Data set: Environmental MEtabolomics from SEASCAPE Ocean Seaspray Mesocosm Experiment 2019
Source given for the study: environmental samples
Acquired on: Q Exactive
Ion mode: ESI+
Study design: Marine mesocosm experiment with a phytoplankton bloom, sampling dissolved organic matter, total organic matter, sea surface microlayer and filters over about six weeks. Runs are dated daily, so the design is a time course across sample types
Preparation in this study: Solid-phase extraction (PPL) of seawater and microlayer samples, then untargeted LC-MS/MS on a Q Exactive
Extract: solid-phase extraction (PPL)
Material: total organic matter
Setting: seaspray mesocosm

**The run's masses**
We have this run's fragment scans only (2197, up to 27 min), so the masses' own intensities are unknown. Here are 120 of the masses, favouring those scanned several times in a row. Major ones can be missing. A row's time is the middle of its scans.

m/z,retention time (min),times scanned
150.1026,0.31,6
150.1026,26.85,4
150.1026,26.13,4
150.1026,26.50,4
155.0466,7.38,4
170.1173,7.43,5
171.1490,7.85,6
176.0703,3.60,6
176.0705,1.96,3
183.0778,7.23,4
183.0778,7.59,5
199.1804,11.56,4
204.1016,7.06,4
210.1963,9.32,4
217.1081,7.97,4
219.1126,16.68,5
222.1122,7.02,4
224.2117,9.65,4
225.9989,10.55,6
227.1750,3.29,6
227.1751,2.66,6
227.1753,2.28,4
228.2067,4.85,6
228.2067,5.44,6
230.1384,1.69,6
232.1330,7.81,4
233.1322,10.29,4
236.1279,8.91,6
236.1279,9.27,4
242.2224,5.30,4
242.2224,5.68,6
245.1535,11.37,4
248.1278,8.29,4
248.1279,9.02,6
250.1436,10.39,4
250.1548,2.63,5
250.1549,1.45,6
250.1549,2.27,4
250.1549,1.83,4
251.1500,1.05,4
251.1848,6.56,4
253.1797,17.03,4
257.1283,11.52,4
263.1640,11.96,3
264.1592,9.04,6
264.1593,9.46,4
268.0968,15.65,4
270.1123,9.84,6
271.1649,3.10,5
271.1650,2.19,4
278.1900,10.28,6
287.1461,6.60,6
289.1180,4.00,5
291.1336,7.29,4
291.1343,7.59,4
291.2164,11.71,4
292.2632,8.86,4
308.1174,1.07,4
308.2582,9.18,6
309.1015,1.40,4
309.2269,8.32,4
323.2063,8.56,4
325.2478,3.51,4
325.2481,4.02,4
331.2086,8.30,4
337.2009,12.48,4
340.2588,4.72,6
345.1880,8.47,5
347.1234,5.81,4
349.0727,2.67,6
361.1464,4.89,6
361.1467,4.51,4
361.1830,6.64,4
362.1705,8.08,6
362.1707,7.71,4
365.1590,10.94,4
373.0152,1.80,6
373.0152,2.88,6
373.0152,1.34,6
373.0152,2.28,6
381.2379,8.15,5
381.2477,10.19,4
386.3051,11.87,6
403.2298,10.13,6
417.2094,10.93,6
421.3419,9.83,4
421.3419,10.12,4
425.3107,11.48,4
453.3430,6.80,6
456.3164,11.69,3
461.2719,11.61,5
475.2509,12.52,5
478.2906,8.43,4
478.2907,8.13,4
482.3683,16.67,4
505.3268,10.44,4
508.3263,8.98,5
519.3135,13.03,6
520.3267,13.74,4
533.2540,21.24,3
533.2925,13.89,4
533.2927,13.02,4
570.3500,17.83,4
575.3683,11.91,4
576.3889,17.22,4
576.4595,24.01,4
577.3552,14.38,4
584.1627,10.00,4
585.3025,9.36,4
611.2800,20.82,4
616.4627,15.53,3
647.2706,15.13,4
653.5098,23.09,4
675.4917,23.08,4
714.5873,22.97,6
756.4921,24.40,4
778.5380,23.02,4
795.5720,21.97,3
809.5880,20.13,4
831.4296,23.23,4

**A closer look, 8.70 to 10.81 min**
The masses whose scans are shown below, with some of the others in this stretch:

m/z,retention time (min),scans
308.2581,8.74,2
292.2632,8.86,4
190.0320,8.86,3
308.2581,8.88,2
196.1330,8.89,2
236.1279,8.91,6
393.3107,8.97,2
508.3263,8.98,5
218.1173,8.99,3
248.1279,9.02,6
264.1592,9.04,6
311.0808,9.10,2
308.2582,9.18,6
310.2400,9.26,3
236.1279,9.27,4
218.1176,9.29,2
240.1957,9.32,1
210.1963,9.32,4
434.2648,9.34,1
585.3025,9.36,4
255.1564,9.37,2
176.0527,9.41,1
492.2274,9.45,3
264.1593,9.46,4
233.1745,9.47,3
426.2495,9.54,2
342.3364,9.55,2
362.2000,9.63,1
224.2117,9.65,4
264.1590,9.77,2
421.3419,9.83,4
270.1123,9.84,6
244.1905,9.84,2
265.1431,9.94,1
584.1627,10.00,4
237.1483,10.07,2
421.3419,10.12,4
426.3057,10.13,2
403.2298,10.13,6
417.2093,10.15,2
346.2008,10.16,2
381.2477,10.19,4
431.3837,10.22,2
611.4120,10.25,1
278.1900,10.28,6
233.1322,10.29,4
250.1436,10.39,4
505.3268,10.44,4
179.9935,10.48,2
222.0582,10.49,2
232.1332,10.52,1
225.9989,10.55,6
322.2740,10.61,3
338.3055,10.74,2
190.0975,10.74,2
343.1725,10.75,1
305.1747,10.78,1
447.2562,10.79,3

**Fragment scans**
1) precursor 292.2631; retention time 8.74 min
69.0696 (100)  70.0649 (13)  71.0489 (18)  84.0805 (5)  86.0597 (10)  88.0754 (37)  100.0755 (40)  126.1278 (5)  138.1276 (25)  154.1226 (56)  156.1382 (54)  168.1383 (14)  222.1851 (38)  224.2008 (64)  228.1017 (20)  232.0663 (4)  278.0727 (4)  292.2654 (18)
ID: Ion formula C19H34NO+; adduct and structure open. Confidence 0.99.
Peak formulas, by exact mass: 292.2654: C19H34NO+ precursor; 224.2008: C14H26NO+ (loss of C5H8); 222.1851: C14H24NO+ (loss of C5H10); 168.1383: C10H18NO+; 156.1382: C9H18NO+; 154.1226: C9H16NO+; 138.1276: C9H16N+; 126.1278: C8H16N+; 100.0755: C5H10NO+; 88.0754: C4H10NO+; 86.0597: C4H8NO+; 84.0805: C5H10N+; 71.0489: C4H7O+; 70.0649: C4H8N+; 69.0696: C5H9+

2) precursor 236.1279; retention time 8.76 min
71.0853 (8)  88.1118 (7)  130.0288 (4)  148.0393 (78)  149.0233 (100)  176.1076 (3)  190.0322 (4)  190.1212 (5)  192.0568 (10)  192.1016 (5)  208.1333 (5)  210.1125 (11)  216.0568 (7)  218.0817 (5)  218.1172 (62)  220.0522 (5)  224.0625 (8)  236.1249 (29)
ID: C13H18NO3+; most likely C13H17NO3 as [M+H]+. No structure assigned. Confidence 0.97. Class: Benzene and substituted derivatives.
Candidates for C13H17NO3 [M+H]+, with the chance of each: 2-(2-methylbutylcarbamoyl)benzoic acid, CCC(C)CNC(=O)c1ccccc1C(=O)O (19%); 2-(3-methylbutylcarbamoyl)benzoic acid, CC(C)CCNC(=O)c1ccccc1C(=O)O (5%); not listed (76%)
Peak formulas, by exact mass: 218.1172: C13H16NO2+ (loss of H2O); 210.1125: C11H16NO3+ (loss of C2H2); 208.1333: C12H18NO2+ (loss of CO); 192.1016: C11H14NO2+ (loss of C2H4O); 149.0233: C8H5O3+ (loss of C5H13N); 148.0393: C8H6NO2+ (loss of C5H12O); 88.1118: C5H14N+; 71.0853: C5H11+

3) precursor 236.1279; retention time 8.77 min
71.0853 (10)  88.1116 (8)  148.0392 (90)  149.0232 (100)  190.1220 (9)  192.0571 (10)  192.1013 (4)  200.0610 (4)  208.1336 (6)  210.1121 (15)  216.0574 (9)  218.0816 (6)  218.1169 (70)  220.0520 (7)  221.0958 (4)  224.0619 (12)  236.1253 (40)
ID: C13H18NO3+; most likely C13H17NO3 as [M+H]+. No structure assigned. Confidence 0.97. Class: Benzene and substituted derivatives.
Candidates for C13H17NO3 [M+H]+, with the chance of each: 2-(2-methylbutylcarbamoyl)benzoic acid, CCC(C)CNC(=O)c1ccccc1C(=O)O (19%); 2-(3-methylbutylcarbamoyl)benzoic acid, CC(C)CCNC(=O)c1ccccc1C(=O)O (5%); not listed (76%)
Peak formulas, by exact mass: 236.1253: C13H18NO3+ precursor; 218.1169: C13H16NO2+ (loss of H2O); 210.1121: C11H16NO3+ (loss of C2H2); 208.1336: C12H18NO2+ (loss of CO); 192.1013: C11H14NO2+ (loss of C2H4O); 190.1220: C12H16NO+ (loss of CH2O2); 149.0232: C8H5O3+ (loss of C5H13N); 148.0392: C8H6NO2+ (loss of C5H12O); 88.1116: C5H14N+; 71.0853: C5H11+

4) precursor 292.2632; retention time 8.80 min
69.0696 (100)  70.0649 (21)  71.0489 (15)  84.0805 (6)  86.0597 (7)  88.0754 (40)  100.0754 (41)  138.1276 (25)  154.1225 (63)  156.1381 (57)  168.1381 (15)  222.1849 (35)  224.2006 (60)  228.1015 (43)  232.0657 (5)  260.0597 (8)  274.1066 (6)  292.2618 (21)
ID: Ion formula C19H34NO+; adduct and structure open. Confidence 0.99.
Peak formulas, by exact mass: 292.2618: C19H34NO+ precursor; 224.2006: C14H26NO+ (loss of C5H8); 222.1849: C14H24NO+ (loss of C5H10); 168.1381: C10H18NO+; 156.1381: C9H18NO+; 154.1225: C9H16NO+; 138.1276: C9H16N+; 100.0754: C5H10NO+; 88.0754: C4H10NO+; 86.0597: C4H8NO+; 84.0805: C5H10N+; 71.0489: C4H7O+; 70.0649: C4H8N+; 69.0696: C5H9+

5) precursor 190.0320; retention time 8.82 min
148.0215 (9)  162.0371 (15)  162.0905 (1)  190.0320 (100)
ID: Ion formula C10H8NOS+; adduct and structure open. Confidence 0.99.
Candidates for C10H9NO2S [M+H-H2O]+, with the chance of each: 3-(1,3-benzothiazol-2-yl)propanoic acid, O=C(O)CCc1nc2ccccc2s1 (30%); not listed (70%)
Peak formulas, by exact mass: 190.0320: C10H8NOS+ precursor; 162.0371: C9H8NS+ (loss of CO); 148.0215: C8H6NS+ (loss of C2H2O)

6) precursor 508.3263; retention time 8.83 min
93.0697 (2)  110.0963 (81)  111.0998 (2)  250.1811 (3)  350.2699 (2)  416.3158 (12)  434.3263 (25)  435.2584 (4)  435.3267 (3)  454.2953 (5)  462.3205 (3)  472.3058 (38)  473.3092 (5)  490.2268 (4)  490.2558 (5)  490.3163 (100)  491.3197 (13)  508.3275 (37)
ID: Ion formula C28H46NO7+; adduct and structure open. Confidence 0.99.
Peak formulas, by exact mass: 508.3275: C28H46NO7+ precursor; 490.3163: C28H44NO6+ (loss of H2O); 472.3058: C28H42NO5+ (loss of 2 H2O); 454.2953: C28H40NO4+ (loss of 3 H2O); 434.3263: C26H44NO4+ (loss of C2H2O3); 416.3158: C26H42NO3+ (loss of C2H4O4); 110.0963: C7H12N+

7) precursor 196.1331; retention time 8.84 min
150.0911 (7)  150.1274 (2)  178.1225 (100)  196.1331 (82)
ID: Ion formula C11H18NO2+; adduct and structure open. Confidence 1.00.
Peak formulas, by exact mass: 196.1331: C11H18NO2+ precursor; 178.1225: C11H16NO+ (loss of H2O); 150.0911: C9H12NO+ (loss of C2H6O)

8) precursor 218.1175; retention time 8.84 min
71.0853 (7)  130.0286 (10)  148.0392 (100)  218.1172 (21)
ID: Comes out with scan 2, and together they fit one molecule, C13H17NO3, as [M+H]+ there and [M+H-H2O]+ here. So this ion is probably C13H16NO2+.
Candidates, with the chance of each: 2-pentylisoindole-1,3-dione, CCCCCN1C(=O)c2ccccc2C1=O as [M+H]+ (17%); 2-(2,2-dimethylpropyl)isoindole-1,3-dione, CC(C)(C)CN1C(=O)c2ccccc2C1=O as [M+H]+ (5%); 2-[(2S)-2-methylbutyl]isoindole-1,3-dione, CCC(C)CN1C(=O)c2ccccc2C1=O as [M+H]+ (5%); 2-(3-methylbutyl)isoindole-1,3-dione, CC(C)CCN1C(=O)c2ccccc2C1=O as [M+H]+ (5%); 2-(3-methylbutylcarbamoyl)benzoic acid, CC(C)CCNC(=O)c1ccccc1C(=O)O as [M+H-H2O]+ (3%); not listed (65%)
Peak formulas, by exact mass: 218.1172: C13H16NO2+ precursor; 148.0392: C8H6NO2+ (loss of C5H10); 71.0853: C5H11+

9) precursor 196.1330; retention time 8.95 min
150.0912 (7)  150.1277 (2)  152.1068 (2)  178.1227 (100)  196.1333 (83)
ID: Ion formula C11H18NO2+; adduct and structure open. Confidence 1.00.
Peak formulas, by exact mass: 196.1333: C11H18NO2+ precursor; 178.1227: C11H16NO+ (loss of H2O); 150.0912: C9H12NO+ (loss of C2H6O)

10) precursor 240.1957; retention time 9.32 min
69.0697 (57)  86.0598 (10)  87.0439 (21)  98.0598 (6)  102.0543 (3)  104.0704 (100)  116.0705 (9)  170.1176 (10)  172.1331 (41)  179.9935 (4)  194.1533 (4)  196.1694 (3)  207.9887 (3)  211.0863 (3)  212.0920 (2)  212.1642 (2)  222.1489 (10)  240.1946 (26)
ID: Ion formula C14H26NO2+; adduct and structure open. Confidence 0.98.
Peak formulas, by exact mass: 240.1946: C14H26NO2+ precursor; 172.1331: C9H18NO2+ (loss of C5H8); 170.1176: C9H16NO2+ (loss of C5H10); 116.0705: C5H10NO2+; 104.0704: C4H10NO2+; 98.0598: C5H8NO+; 87.0439: C4H7O2+; 86.0598: C4H8NO+; 69.0697: C5H9+

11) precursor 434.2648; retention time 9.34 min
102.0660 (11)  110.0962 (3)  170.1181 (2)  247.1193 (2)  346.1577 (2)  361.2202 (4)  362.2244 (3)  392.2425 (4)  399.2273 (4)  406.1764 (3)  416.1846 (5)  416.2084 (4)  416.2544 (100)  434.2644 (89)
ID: Ion formula C23H36N3O5+; adduct and structure open. Confidence 0.95.
Peak formulas, by exact mass: 434.2644: C23H36N3O5+ precursor; 416.2544: C23H34N3O4+ (loss of H2O); 399.2273: C23H31N2O4+ (loss of H2O + NH3); 392.2425: C22H34NO5+ (loss of CH2N2); 102.0660: C3H8N3O+

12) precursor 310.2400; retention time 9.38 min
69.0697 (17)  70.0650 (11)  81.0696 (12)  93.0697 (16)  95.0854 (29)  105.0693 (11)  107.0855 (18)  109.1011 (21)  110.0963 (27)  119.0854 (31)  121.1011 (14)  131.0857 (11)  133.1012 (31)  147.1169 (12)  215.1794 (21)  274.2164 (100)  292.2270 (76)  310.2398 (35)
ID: Ion formula probably C18H32NO3+. Confidence 0.79.
Peak formulas, by exact mass: 310.2398: C18H32NO3+ precursor; 292.2270: C18H30NO2+ (loss of H2O); 274.2164: C18H28NO+ (loss of 2 H2O); 215.1794: C16H23+; 147.1169: C11H15+; 133.1012: C10H13+; 131.0857: C10H11+; 121.1011: C9H13+; 119.0854: C9H11+; 110.0963: C7H12N+; 109.1011: C8H13+; 107.0855: C8H11+; 105.0693: C8H9+; 95.0854: C7H11+; 93.0697: C7H9+; 81.0696: C6H9+; 70.0650: C4H8N+; 69.0697: C5H9+

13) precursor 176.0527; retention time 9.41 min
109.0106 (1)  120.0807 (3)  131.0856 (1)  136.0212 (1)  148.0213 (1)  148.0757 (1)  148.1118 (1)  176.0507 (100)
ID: C10H10NS+; most likely C10H9NS as [M+H]+. No structure assigned.

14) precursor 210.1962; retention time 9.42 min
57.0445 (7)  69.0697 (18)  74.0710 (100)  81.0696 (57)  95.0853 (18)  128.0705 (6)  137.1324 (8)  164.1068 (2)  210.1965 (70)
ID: C12H24N3+; most likely C12H23N3 as [M+H]+. No structure assigned. Confidence 0.98.
Candidates for C12H23N3 [M+H]+, with the chance of each: CC(C)=CCCC(C)=CCN(C)C(=N)N (in silico) (21%); not listed (79%)
Peak formulas, by exact mass: 210.1965: C12H24N3+ precursor; 137.1324: C10H17+ (loss of C2H7N3); 95.0853: C7H11+; 81.0696: C6H9+; 69.0697: C5H9+; 57.0445: C2H5N2+

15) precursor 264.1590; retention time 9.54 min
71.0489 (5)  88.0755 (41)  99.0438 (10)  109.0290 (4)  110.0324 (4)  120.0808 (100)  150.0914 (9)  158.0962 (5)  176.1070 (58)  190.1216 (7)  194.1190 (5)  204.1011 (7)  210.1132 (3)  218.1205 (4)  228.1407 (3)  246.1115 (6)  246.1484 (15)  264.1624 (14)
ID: Ion formula C15H22NO3+; adduct and structure open. Confidence 1.00. Class: Benzene and substituted derivatives.
Peak formulas, by exact mass: 264.1624: C15H22NO3+ precursor; 246.1484: C15H20NO2+ (loss of H2O); 204.1011: C12H14NO2+ (loss of C3H8O); 190.1216: C12H16NO+ (loss of C3H6O2); 176.1070: C11H14NO+ (loss of C4H8O2); 158.0962: C11H12N+; 150.0914: C9H12NO+; 120.0808: C8H10N+; 109.0290: C6H5O2+; 99.0438: C5H7O2+; 88.0755: C4H10NO+; 71.0489: C4H7O+

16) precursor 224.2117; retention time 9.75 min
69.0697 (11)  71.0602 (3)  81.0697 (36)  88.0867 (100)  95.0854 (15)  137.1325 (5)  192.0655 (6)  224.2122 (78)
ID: C13H26N3+; most likely C13H25N3 as [M+H]+. No structure assigned. Confidence 0.93.
Peak formulas, by exact mass: 224.2122: C13H26N3+ precursor; 137.1325: C10H17+ (loss of C3H9N3); 95.0854: C7H11+; 88.0867: C3H10N3+; 81.0697: C6H9+; 69.0697: C5H9+

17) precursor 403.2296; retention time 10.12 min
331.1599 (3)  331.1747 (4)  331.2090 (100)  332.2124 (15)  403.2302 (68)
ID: C18H36NaO8+; most likely C18H36O8 as [M+Na]+. No structure assigned. Confidence 0.96.
Candidates for C18H36O8 [M+Na]+, with the chance of each: CCC(C)COCCOCCOCCOCCOCCOCCC(=O)O (24%); CC(O)COC(C)COC(C)COC(C)COC(C)COCCC(=O)O (23%); CCCCCOCCOCCOCCOCCOCCOCCC(=O)O (4%); not listed (49%)
Peak formulas, by exact mass: 403.2302: C18H36NaO8+ precursor; 331.2090: C15H32NaO6+ (loss of C3H4O2)

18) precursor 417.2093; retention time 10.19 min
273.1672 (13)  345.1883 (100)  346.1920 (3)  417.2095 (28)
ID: C18H34NaO9+; most likely C18H34O9 as [M+Na]+. No structure assigned. Confidence 0.95. Class: Carboxylic acids and derivatives.
Candidates for C18H34O9 [M+Na]+, with the chance of each: O=C(O)CCOCCCOCCCOCCCOCCCOCCC(=O)O (in silico) (15%); C=CCOCCOCCOCCOCCOCCOCCOCCC(=O)O (8%); not listed (77%)
Peak formulas, by exact mass: 417.2095: C18H34NaO9+ precursor; 345.1883: C15H30NaO7+ (loss of C3H4O2); 273.1672: C12H26NaO5+

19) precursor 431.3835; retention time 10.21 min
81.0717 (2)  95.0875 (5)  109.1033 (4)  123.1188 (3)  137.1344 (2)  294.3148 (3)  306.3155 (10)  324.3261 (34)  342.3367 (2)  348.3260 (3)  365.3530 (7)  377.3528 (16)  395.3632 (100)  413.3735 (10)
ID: C24H51N2O4+; most likely C24H50N2O4 as [M+H]+. No structure assigned. Confidence 0.87.
Peak formulas, by exact mass: 413.3735: C24H49N2O3+ (loss of H2O); 395.3632: C24H47N2O2+ (loss of 2 H2O); 377.3528: C24H45N2O+ (loss of 3 H2O); 365.3530: C23H45N2O+; 324.3261: C21H42NO+; 306.3155: C21H40N+

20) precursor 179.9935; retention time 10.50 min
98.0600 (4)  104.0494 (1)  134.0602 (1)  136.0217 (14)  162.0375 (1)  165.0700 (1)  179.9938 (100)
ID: Ion formula probably C8H6NS2+. May be an in-source fragment. Confidence 0.57.
Peak formulas, by exact mass: 179.9938: C8H6NS2+ precursor; 136.0217: C7H6NS+ (loss of CS); 104.0494: C7H6N+ (loss of CS2)

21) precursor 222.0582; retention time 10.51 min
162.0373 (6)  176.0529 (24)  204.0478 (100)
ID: C11H12NO2S+; most likely C11H11NO2S as [M+H]+. No structure assigned. Confidence 0.98.
Candidates for C11H11NO2S [M+H]+, with the chance of each: 4-(1,3-benzothiazol-2-yl)butanoic acid, O=C(O)CCCc1nc2ccccc2s1 (25%); not listed (75%)
Peak formulas, by exact mass: 204.0478: C11H10NOS+ (loss of H2O); 176.0529: C10H10NS+ (loss of CH2O2); 162.0373: C9H8NS+ (loss of C2H4O2)

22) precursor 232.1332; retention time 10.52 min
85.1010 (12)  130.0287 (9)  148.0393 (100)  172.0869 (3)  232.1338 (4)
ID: C14H18NO2+; most likely C14H17NO2 as [M+H]+. No structure assigned. Confidence 0.86.
Peak formulas, by exact mass: 232.1338: C14H18NO2+ precursor; 148.0393: C8H6NO2+ (loss of C6H12); 85.1010: C6H13+

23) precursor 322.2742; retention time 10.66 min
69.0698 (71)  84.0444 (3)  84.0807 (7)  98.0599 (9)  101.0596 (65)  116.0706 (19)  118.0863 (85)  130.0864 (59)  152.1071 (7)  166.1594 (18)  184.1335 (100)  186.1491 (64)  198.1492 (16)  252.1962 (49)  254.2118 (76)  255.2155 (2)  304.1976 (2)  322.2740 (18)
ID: C20H36NO2+; most likely C20H35NO2 as [M+H]+. No structure assigned. Confidence 0.88.
Peak formulas, by exact mass: 322.2740: C20H36NO2+ precursor; 254.2118: C15H28NO2+ (loss of C5H8); 252.1962: C15H26NO2+ (loss of C5H10); 198.1492: C11H20NO2+; 186.1491: C10H20NO2+; 184.1335: C10H18NO2+; 166.1594: C11H20N+; 152.1071: C9H14NO+; 130.0864: C6H12NO2+; 118.0863: C5H12NO2+; 116.0706: C5H10NO2+; 101.0596: C5H9O2+; 98.0599: C5H8NO+; 84.0807: C5H10N+; 69.0698: C5H9+

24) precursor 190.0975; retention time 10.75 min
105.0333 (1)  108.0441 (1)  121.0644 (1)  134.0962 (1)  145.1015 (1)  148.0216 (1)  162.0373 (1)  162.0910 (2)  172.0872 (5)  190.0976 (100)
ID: Ion formula C10H12N3O+; adduct and structure open. Confidence 1.00.
Peak formulas, by exact mass: 190.0976: C10H12N3O+ precursor; 172.0872: C10H10N3+ (loss of H2O); 134.0962: C9H12N+ (loss of CN2O); 121.0644: C8H9O+ (loss of C2H3N3); 108.0441: C6H6NO+ (loss of C4H6N2); 105.0333: C7H5O+ (loss of C3H7N3)

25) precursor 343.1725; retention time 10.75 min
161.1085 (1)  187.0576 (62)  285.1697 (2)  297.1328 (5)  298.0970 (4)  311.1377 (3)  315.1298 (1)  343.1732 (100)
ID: Formula candidates: C21H27O2S+ 0.30.

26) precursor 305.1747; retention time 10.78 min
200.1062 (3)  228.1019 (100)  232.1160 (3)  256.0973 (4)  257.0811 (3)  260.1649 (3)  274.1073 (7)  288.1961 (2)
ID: Ion formula C18H25O4+; adduct and structure open. This scan alone may not settle the call. Much of the strong signal is not assigned to this ion.

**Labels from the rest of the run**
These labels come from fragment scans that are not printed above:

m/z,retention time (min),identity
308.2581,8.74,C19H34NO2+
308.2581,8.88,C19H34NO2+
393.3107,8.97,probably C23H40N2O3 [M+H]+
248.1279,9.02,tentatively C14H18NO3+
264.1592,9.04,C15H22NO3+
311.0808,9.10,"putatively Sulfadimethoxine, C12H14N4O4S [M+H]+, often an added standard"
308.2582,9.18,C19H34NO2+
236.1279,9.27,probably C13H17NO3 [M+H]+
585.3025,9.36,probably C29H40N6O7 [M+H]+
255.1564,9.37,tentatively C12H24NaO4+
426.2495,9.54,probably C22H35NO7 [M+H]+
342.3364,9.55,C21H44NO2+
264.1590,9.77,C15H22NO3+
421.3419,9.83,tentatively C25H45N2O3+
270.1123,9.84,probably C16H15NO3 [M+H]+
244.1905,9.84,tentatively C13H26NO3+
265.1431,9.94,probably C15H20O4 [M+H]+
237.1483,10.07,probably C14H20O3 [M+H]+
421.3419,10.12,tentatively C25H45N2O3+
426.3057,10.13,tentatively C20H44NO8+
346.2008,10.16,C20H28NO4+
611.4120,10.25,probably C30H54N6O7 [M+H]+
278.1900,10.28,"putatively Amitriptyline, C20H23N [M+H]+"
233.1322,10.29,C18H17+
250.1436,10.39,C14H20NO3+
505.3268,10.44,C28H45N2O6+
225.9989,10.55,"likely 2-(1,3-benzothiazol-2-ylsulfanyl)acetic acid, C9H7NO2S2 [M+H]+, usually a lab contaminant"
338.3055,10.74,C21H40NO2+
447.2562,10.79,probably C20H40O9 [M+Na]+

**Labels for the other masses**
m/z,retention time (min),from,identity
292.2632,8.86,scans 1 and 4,C19H34NO+
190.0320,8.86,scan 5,C10H8NOS+
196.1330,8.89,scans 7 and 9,C11H18NO2+
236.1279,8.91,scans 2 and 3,probably C13H17NO3 [M+H]+
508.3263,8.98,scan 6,C28H46NO7+
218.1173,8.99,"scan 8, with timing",probably [M+H-H2O]+ of the molecule that gives 236.1279 (C13H17NO3)
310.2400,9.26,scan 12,tentatively C18H32NO3+
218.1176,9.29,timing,probably [M+H-H2O]+ of the molecule that gives 236.1279 (C13H17NO3)
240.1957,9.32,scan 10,C14H26NO2+
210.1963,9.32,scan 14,probably C12H23N3 [M+H]+
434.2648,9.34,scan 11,C23H36N3O5+
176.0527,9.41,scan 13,probably C10H9NS [M+H]+
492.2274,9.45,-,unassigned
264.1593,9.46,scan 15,C15H22NO3+
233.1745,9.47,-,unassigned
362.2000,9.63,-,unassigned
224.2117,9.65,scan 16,probably C13H25N3 [M+H]+
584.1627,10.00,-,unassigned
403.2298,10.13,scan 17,probably C18H36O8 [M+Na]+
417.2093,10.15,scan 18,probably C18H34O9 [M+Na]+
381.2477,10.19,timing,probably [M+H]+ of the molecule that gives 403.2298 (C18H36O8)
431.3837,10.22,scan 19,probably C24H50N2O4 [M+H]+
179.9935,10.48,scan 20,tentatively C8H6NS2+
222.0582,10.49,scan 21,probably C11H11NO2S [M+H]+
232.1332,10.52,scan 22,probably C14H17NO2 [M+H]+
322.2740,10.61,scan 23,probably C20H35NO2 [M+H]+
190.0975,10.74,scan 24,C10H12N3O+
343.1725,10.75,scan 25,unassigned
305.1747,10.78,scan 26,probably C18H25O4+ (the spectrum may be mixed)

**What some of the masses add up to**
- At 8.91 min, 2 masses probably come from one molecule, C13H17NO3: 236.1279 [M+H]+ and 218.1173 [M+H-H2O]+.
- At 9.27 min, 2 masses probably come from one molecule, C13H17NO3: 236.1279 [M+H]+ and 218.1176 [M+H-H2O]+.
- At 10.13 min, 2 masses probably come from one molecule, C18H36O8: 403.2298 [M+Na]+ and 381.2477 [M+H]+.